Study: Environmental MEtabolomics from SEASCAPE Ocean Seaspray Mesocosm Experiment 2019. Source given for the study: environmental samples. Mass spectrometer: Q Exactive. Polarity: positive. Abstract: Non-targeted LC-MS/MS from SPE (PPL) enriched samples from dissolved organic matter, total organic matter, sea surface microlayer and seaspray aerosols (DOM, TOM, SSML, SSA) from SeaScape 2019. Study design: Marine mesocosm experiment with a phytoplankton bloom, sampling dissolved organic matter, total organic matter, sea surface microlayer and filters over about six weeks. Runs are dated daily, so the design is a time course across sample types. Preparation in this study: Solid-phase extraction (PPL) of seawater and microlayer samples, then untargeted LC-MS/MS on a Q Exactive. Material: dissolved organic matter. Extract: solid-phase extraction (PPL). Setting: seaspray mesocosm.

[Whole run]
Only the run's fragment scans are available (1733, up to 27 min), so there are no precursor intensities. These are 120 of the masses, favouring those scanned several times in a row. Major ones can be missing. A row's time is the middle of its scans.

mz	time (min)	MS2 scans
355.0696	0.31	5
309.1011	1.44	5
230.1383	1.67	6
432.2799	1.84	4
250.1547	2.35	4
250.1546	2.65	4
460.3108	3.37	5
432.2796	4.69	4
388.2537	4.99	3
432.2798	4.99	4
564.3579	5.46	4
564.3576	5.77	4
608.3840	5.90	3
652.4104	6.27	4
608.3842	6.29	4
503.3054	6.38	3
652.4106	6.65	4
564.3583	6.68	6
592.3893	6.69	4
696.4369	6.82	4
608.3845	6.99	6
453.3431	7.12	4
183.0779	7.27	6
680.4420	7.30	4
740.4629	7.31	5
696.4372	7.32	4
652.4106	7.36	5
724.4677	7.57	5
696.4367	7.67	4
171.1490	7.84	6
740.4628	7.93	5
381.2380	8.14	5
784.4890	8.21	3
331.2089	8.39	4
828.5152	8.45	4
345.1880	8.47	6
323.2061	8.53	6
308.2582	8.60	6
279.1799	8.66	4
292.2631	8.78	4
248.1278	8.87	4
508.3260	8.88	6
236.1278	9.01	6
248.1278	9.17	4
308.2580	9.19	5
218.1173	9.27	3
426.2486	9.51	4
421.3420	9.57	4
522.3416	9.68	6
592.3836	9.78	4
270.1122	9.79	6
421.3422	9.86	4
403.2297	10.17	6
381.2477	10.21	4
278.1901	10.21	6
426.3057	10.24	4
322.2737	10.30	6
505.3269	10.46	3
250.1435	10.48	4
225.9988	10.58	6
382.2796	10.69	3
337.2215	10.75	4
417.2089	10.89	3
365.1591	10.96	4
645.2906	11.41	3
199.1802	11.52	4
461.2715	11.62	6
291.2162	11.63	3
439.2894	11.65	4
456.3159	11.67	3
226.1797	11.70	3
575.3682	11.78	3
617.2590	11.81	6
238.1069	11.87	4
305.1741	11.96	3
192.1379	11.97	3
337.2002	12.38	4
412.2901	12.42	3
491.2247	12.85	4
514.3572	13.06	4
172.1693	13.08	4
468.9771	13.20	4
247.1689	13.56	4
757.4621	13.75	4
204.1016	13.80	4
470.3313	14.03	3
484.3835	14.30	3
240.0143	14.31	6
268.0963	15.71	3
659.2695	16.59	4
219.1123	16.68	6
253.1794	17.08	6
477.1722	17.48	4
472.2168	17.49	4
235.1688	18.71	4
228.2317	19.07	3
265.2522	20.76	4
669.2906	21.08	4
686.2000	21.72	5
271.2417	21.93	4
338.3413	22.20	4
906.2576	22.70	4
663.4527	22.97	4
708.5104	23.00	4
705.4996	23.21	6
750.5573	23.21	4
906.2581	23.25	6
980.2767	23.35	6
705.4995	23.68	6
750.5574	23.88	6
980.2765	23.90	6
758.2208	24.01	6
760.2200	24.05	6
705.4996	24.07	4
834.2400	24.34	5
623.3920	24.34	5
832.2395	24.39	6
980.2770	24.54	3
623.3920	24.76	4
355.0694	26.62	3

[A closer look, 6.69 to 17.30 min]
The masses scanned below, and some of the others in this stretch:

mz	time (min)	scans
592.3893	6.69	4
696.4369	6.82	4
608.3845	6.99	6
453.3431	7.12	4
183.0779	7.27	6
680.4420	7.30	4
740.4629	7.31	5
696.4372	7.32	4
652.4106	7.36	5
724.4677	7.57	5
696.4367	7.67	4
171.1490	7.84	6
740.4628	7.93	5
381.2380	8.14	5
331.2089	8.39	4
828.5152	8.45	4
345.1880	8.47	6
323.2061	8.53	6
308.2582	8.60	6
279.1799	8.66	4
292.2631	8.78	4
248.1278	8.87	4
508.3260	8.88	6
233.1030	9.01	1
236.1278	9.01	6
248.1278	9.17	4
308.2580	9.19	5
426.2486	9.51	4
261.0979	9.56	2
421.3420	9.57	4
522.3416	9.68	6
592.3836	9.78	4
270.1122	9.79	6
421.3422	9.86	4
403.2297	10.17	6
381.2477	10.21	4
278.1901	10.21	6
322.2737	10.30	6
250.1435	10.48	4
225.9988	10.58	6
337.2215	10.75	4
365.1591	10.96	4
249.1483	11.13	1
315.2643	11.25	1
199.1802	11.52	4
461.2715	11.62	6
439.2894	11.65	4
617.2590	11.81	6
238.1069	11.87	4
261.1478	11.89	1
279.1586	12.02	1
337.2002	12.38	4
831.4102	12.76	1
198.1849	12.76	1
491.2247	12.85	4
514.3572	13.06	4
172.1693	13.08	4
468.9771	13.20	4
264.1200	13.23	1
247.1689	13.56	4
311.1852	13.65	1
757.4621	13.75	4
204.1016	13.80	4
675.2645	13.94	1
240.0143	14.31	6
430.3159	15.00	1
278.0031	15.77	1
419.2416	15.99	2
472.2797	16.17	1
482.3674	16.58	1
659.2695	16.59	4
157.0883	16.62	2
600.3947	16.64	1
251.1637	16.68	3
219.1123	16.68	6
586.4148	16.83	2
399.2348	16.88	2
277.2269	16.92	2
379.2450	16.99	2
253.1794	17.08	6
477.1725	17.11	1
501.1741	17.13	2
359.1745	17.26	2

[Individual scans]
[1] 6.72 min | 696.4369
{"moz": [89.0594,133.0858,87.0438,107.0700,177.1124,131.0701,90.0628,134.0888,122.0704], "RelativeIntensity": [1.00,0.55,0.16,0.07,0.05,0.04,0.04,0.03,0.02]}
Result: [M+NH4]+ of C30H62O16, probably HO-PEG15-OH, OCCOCCOCCOCCOCCOCCOCCOCCOCCOCCOCCOCCOCCOCCOCCO. Estimated probability 0.89. Likely class: Organooxygen compounds.
Fragment ions:
177.1124 C8H17O4+ (*CCOCCOCCOCCO)
133.0858 C6H13O3+ (*CCOCCOCCO)
131.0701 C6H11O3+
107.0700 C4H11O3+ (*OCCOCCO)
89.0594 C4H9O2+ (*CCOCCO)
87.0438 C4H7O2+
Ranked candidates for C30H62O16 [M+NH4]+:
HO-PEG15-OH, OCCOCCOCCOCCOCCOCCOCCOCCOCCOCCOCCOCCOCCOCCOCCO (0.89)
other (0.11)

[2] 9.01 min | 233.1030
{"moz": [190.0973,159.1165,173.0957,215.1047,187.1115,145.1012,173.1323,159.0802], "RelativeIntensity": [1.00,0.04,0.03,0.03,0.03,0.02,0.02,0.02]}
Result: Neutral losses: HNCO to 190.0973. Ranked ion formulas (unconfirmed): C11H13N4O2+ 0.95. Top candidate: [M+H]+ of C11H12N4O2. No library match.

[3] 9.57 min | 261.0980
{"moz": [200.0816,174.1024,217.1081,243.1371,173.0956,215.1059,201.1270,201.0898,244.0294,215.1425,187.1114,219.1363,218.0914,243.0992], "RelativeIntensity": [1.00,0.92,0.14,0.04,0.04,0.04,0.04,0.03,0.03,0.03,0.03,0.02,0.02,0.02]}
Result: C12H13N4O3+; most likely C12H12N4O3 as [M+H]+. No structure assigned. Estimated probability 0.76.
Fragment ions:
217.1081 C11H13N4O+ (CO2 lost)
200.0816 C11H10N3O+ (CH3NO2 lost)
174.1024 C10H12N3+ (C2HNO3 lost)

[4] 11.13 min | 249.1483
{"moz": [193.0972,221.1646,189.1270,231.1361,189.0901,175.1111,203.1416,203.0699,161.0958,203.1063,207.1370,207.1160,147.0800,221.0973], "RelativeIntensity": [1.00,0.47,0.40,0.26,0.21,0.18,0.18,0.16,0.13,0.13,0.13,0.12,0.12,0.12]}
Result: C15H21O3+; most likely C15H20O3 as [M+H]+. No structure assigned.

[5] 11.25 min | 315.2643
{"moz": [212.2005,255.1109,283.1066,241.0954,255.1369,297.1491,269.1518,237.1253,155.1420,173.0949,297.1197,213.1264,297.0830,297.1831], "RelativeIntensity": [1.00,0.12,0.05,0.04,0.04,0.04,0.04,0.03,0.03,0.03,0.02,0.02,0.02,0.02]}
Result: [M+H]+ of C17H34N2O3, probably 2-[3-(decanoylamino)propyl-dimethylazaniumyl]acetate, CCCCCCCCCC(=O)NCCC[N+](C)(C)CC(=O)[O-]. Estimated probability 0.71.
Fragment ions:
212.2005 C13H26NO+ (*CCCNC(=O)CCCCCCCCC)
Ranked candidates for C17H34N2O3 [M+H]+:
2-[3-(decanoylamino)propyl-dimethylazaniumyl]acetate, CCCCCCCCCC(=O)NCCC[N+](C)(C)CC(=O)[O-] (0.71)
other (0.29)

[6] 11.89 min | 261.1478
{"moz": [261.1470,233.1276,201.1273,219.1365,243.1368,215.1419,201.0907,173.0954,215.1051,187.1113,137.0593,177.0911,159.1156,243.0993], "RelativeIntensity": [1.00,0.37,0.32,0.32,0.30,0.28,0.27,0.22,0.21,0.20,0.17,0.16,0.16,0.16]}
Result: The ion is C16H21O3+. Estimated probability 1.00.
Fragment ions:
261.1470 C16H21O3+ (precursor)
243.1368 C16H19O2+ (H2O lost)
219.1365 C14H19O2+ (C2H2O lost)
215.1419 C15H19O+ (CH2O2 lost)
215.1051 C14H15O2+ (C2H6O lost)
201.1273 C14H17O+ (C2H4O2 lost)
201.0907 C13H13O2+ (C3H8O lost)
187.1113 C13H15O+ (C3H6O2 lost)
177.0911 C11H13O2+ (C5H8O lost)
173.0954 C12H13O+ (C4H8O2 lost)
159.1156 C12H15+
137.0593 C8H9O2+

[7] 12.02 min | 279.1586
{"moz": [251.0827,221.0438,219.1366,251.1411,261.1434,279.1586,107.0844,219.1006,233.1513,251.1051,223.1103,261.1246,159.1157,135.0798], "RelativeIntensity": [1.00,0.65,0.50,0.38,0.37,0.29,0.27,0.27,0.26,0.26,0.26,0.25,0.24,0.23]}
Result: The ion is C16H23O4+.

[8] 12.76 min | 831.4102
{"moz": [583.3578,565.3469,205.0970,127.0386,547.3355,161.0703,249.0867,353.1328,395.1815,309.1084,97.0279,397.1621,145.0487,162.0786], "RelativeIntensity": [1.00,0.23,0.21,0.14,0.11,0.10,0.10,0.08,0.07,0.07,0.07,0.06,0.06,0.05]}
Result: Fragments with one fitting formula: 127.0386 C6H7O3+, 97.0279 C5H5O2+. Formula: undetermined. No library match.

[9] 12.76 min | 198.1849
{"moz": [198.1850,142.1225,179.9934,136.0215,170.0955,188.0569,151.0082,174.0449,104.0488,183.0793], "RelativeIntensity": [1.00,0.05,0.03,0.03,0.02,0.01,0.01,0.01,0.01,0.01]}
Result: The ion is C12H24NO+.

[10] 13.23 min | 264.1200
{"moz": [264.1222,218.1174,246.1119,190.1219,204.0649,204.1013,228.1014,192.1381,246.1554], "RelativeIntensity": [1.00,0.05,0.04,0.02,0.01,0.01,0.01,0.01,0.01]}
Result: C14H18NO4+; most likely C14H17NO4 as [M+H]+. No structure assigned. Estimated probability 0.72.
Fragment ions:
264.1222 C14H18NO4+ (precursor)
246.1119 C14H16NO3+ (H2O lost)
228.1014 C14H14NO2+ (2 H2O lost)
218.1174 C13H16NO2+ (CH2O2 lost)
204.1013 C12H14NO2+ (C2H4O2 lost)
204.0649 C11H10NO3+ (C3H8O lost)
192.1381 C12H18NO+ (C2O3 lost)
190.1219 C12H16NO+ (C2H2O3 lost)

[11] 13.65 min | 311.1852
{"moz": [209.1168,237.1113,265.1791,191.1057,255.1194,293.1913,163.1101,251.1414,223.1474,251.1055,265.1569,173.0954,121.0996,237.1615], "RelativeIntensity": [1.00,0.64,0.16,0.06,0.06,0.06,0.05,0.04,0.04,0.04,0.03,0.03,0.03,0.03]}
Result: C17H27O5+; most likely C17H26O5 as [M+H]+. No structure assigned. This scan alone may not settle the call. Estimated probability 0.76.
Fragment ions:
265.1791 C16H25O3+ (CH2O2 lost)
237.1113 C13H17O4+ (C4H10O lost)
209.1168 C12H17O3+
191.1057 C12H15O2+

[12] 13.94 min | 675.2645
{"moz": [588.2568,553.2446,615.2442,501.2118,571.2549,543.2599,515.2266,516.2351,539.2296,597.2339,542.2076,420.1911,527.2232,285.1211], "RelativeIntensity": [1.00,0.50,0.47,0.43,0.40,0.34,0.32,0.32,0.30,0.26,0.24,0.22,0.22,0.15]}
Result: Neutral losses: C2H4O2 to 615.2442. Formula: undetermined. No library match.

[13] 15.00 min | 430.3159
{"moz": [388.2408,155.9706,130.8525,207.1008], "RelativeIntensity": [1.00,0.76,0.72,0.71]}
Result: Ion formula probably C23H44NO6+. Another ion of the same compound would help confirm this.

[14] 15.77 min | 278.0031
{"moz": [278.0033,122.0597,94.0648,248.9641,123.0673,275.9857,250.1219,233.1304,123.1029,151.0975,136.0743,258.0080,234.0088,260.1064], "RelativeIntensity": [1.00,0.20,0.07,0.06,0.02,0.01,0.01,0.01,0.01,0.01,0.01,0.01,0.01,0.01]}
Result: Ranked ion formulas (unconfirmed): C13H9ClNO2S+ 0.94. Top candidate: [M+H]+ of C13H8ClNO2S. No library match.

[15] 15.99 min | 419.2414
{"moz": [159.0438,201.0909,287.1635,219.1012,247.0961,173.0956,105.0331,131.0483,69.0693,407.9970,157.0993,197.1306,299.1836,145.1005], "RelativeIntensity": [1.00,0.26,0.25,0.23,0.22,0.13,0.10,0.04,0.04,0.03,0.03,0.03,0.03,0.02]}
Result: Ion formula probably C24H35O6+. Estimated probability 0.64.
Fragment ions:
287.1635 C18H23O3+
247.0961 C14H15O4+
219.1012 C13H15O3+
201.0909 C13H13O2+
173.0956 C12H13O+
159.0438 C10H7O2+
131.0483 C9H7O+
105.0331 C7H5O+

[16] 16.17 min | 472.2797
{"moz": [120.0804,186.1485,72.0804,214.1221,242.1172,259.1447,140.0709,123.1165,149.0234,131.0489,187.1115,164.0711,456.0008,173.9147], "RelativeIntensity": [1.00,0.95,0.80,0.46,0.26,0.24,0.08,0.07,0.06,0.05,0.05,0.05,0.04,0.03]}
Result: Fragments with one fitting formula: 123.1165 C9H15+, 120.0804 C8H10N+, 72.0804 C4H10N+. Possible markers: 120.0804 (phenylalanine immonium). Formula: undetermined. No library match.

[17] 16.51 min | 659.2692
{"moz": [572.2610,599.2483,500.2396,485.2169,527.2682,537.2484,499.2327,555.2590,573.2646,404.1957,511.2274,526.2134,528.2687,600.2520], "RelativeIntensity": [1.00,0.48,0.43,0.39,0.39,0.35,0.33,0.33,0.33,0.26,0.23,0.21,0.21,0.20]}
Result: C35H39N4O9+; most likely C35H38N4O9 as [M+H]+. No structure assigned. Estimated probability 0.76.
Fragment ions:
599.2483 C33H35N4O7+ (C2H4O2 lost)
404.1957 C24H26N3O3+

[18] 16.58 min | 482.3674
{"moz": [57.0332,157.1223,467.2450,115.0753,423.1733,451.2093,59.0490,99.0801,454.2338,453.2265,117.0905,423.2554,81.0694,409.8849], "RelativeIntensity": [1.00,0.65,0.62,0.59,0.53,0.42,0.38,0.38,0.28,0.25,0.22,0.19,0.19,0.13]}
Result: Ion formula probably C24H52NO8+. Estimated probability 0.51.
Fragment ions:
157.1223 C9H17O2+
117.0905 C6H13O2+
115.0753 C6H11O2+
99.0801 C6H11O+
81.0694 C6H9+
59.0490 C3H7O+
57.0332 C3H5O+

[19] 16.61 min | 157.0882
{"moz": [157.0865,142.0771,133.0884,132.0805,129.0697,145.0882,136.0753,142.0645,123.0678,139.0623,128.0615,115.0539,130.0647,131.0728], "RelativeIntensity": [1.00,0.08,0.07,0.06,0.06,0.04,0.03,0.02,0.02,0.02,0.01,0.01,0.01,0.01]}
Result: Fragments with one fitting formula: 142.0645 C10H8N+, 130.0647 C9H8N+, 129.0697 C10H9+, 115.0539 C9H7+. Possible markers: 130.0647 (indole methylene). Formula: undetermined. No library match.

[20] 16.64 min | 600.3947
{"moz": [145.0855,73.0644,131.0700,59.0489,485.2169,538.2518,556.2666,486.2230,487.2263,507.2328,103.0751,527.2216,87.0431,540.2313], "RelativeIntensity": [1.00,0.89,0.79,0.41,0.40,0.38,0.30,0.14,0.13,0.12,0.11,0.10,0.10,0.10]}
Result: Fragments with one fitting formula: 145.0855 C7H13O3+, 131.0700 C6H11O3+, 103.0751 C5H11O2+, 73.0644 C4H9O+, 59.0489 C3H7O+. Ranked ion formulas (unconfirmed): C28H58NO12+ 0.34. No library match.

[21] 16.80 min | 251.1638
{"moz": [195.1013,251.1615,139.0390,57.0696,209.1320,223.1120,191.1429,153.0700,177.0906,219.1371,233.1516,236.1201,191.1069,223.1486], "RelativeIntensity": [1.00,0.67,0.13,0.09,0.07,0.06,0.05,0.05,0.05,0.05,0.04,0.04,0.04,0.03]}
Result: Neutral losses: C4H8 to 195.1013. Ranked ion formulas (unconfirmed): C15H23O3+ 0.92. If C15H23O3+: peaks explained: 219.1371 C14H19O2+, 195.1013 C11H15O3+, 191.1429 C13H19O+, 177.0906 C11H13O2+, 153.0700 C12H9+, 139.0390 C7H7O3+, 57.0696 C4H9+. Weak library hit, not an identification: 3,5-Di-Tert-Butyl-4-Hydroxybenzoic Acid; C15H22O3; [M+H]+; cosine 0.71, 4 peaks.

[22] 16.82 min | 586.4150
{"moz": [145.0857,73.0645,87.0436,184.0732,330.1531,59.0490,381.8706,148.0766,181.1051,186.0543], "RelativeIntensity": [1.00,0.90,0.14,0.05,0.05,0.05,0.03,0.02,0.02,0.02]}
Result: C28H60NO11+; most likely C28H56O11 as [M+NH4]+. No structure assigned. Estimated probability 0.76.
Fragment ions:
145.0857 C7H13O3+
87.0436 C4H7O2+
73.0645 C4H9O+
59.0490 C3H7O+

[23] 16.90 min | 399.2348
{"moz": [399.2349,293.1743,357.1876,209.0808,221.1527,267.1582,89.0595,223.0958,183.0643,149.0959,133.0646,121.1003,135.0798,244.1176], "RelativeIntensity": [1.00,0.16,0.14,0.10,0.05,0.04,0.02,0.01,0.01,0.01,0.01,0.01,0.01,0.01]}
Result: Ion formula probably C19H36NaO7+. This scan alone may not settle the call. Estimated probability 0.78.
Fragment ions:
399.2349 C19H36NaO7+ (precursor)
357.1876 C16H30NaO7+ (C3H6 lost)
293.1743 C17H25O4+
209.0808 C11H13O4+
183.0643 C9H11O4+
149.0959 C10H13O+
135.0798 C9H11O+
133.0646 C9H9O+
121.1003 C9H13+
89.0595 C4H9O2+

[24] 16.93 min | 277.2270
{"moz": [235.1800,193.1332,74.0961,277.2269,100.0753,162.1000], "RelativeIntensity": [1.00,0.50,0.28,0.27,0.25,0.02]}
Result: [M+H]+ of C17H28N2O; best candidate, uncertain: 3-[2,6-di(propan-2-yl)phenyl]-1,1-diethylurea, CCN(CC)C(=O)Nc1c(C(C)C)cccc1C(C)C. Estimated probability 0.66. Likely class: Benzene and substituted derivatives.
Fragment ions:
277.2269 C17H29N2O+ (precursor)
235.1800 C14H23N2O+ (C3H6 lost)
193.1332 C11H17N2O+ (C6H12 lost)
100.0753 C5H10NO+
74.0961 C4H12N+
Ranked candidates for C17H28N2O [M+H]+:
3-[2,6-di(propan-2-yl)phenyl]-1,1-diethylurea, CCN(CC)C(=O)Nc1c(C(C)C)cccc1C(C)C (0.66)
other (0.34)

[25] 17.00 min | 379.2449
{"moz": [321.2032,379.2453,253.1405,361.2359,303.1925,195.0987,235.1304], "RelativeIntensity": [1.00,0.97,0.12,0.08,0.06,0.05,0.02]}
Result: C20H36NaO5+; most likely C20H36O5 as [M+Na]+. No structure assigned. Estimated probability 0.79.
Fragment ions:
379.2453 C20H36NaO5+ (precursor)
321.2032 C17H30NaO4+ (C3H6O lost)
303.1925 C17H28NaO3+ (C3H8O2 lost)
253.1405 C12H22NaO4+
195.0987 C9H16NaO3+

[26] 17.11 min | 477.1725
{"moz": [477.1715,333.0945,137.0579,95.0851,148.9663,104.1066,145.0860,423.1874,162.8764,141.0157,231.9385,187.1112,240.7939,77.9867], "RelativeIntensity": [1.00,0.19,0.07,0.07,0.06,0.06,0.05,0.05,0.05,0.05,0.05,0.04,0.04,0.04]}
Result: The ion is C22H30NaO10+. Another ion of the same compound would help confirm this.

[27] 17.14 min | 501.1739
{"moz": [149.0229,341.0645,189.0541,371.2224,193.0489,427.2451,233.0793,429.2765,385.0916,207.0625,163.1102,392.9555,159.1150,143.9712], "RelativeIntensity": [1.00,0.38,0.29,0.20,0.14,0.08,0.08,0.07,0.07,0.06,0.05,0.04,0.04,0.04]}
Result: Ion formula probably C26H29O10+. Estimated probability 0.66.
Fragment ions:
385.0916 C20H17O8+
341.0645 C18H13O7+
233.0793 C13H13O4+
193.0489 C10H9O4+
189.0541 C11H9O3+
149.0229 C8H5O3+

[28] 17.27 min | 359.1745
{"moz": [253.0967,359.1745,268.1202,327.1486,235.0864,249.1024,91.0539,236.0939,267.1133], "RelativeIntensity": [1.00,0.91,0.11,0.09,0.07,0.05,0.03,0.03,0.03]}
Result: C23H23N2O2+; most likely C23H22N2O2 as [M+H]+. No structure assigned. Estimated probability 0.88.
Fragment ions:
359.1745 C23H23N2O2+ (precursor)
327.1486 C22H19N2O+ (CH4O lost)
268.1202 C16H16N2O2+•
253.0967 C15H13N2O2+
249.1024 C16H13N2O+
235.0864 C15H11N2O+

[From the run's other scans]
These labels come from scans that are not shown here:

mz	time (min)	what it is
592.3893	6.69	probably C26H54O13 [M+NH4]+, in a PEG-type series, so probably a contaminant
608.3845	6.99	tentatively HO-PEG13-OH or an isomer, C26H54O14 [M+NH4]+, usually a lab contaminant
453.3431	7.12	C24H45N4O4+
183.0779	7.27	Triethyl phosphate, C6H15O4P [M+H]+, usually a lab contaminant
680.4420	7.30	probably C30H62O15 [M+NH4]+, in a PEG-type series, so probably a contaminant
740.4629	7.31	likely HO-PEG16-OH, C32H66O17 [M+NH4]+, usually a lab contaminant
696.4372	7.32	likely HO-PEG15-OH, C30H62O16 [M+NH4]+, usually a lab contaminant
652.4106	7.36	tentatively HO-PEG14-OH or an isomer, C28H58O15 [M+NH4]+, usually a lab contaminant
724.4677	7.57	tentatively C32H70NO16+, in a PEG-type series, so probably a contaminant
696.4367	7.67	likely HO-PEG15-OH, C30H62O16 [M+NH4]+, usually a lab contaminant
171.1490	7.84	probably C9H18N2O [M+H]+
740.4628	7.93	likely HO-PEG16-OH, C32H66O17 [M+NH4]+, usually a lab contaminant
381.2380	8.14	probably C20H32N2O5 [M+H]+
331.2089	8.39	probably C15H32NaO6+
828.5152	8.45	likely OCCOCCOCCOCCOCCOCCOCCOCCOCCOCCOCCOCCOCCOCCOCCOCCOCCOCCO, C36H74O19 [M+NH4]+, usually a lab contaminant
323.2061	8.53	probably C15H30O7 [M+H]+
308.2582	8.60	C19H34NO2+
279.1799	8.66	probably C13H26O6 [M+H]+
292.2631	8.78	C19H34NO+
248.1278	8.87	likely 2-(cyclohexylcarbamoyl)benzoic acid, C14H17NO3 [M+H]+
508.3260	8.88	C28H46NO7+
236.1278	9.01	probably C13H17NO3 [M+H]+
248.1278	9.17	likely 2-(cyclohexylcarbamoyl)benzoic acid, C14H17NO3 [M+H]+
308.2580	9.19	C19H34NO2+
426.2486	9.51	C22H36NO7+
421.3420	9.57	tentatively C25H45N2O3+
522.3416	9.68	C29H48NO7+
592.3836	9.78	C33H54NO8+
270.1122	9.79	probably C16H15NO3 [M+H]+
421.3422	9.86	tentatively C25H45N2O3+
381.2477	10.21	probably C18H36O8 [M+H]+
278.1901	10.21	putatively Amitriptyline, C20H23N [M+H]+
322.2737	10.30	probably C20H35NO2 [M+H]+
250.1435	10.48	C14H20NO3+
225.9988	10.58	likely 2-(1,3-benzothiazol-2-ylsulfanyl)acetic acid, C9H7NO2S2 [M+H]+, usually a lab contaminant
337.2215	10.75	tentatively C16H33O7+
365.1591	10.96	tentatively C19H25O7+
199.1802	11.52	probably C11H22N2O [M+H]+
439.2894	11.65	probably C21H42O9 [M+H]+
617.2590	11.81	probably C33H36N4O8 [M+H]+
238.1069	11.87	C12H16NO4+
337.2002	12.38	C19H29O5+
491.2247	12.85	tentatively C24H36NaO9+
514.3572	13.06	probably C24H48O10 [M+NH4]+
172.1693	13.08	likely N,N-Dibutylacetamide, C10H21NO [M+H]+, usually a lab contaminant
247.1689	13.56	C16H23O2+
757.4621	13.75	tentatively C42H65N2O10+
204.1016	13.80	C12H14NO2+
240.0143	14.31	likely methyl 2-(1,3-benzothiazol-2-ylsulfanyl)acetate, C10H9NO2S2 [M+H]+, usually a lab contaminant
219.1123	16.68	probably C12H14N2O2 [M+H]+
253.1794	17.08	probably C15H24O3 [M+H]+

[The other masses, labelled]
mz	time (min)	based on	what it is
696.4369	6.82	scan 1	likely HO-PEG15-OH, C30H62O16 [M+NH4]+, usually a lab contaminant
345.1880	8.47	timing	probably [M+Na]+ of the molecule that gives 323.2061 (C15H30O7)
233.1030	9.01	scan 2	unlabelled
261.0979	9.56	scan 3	probably C12H12N4O3 [M+H]+
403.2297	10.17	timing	probably [M+Na]+ of the molecule that gives 381.2477 (C18H36O8)
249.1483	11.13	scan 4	probably C15H20O3 [M+H]+
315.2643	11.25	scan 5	likely 2-[3-(decanoylamino)propyl-dimethylazaniumyl]acetate, C17H34N2O3 [M+H]+, usually a lab contaminant
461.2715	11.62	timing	probably [M+Na]+ of the molecule that gives 439.2894 (C21H42O9)
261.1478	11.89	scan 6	C16H21O3+
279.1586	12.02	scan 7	probably C16H23O4+
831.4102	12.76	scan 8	unlabelled
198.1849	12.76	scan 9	probably C12H24NO+
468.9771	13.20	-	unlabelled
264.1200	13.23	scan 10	probably C14H17NO4 [M+H]+
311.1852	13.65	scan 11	probably C17H26O5 [M+H]+
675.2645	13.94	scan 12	unlabelled
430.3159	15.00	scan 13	tentatively C23H44NO6+
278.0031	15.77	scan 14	unlabelled
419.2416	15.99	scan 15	tentatively C24H35O6+
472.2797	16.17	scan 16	unlabelled
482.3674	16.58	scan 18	tentatively C24H52NO8+
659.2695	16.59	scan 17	probably C35H38N4O9 [M+H]+
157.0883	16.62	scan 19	unlabelled
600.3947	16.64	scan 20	unlabelled
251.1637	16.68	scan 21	unlabelled
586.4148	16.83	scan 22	probably C28H56O11 [M+NH4]+
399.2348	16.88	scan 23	tentatively C19H36NaO7+
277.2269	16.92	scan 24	tentatively 3-[2,6-di(propan-2-yl)phenyl]-1,1-diethylurea, C17H28N2O [M+H]+
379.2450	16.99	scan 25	probably C20H36O5 [M+Na]+
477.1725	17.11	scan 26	probably C22H30NaO10+
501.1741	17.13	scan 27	tentatively C26H29O10+
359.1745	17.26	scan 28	probably C23H22N2O2 [M+H]+

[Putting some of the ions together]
- At 8.53 min, 2 masses probably come from one molecule, C15H30O7: 323.2061 [M+H]+ and 345.1880 [M+Na]+.
- At 10.21 min, 2 masses probably come from one molecule, C18H36O8: 381.2477 [M+H]+ and 403.2297 [M+Na]+.
- At 11.65 min, 2 masses probably come from one molecule, C21H42O9: 439.2894 [M+H]+ and 461.2715 [M+Na]+.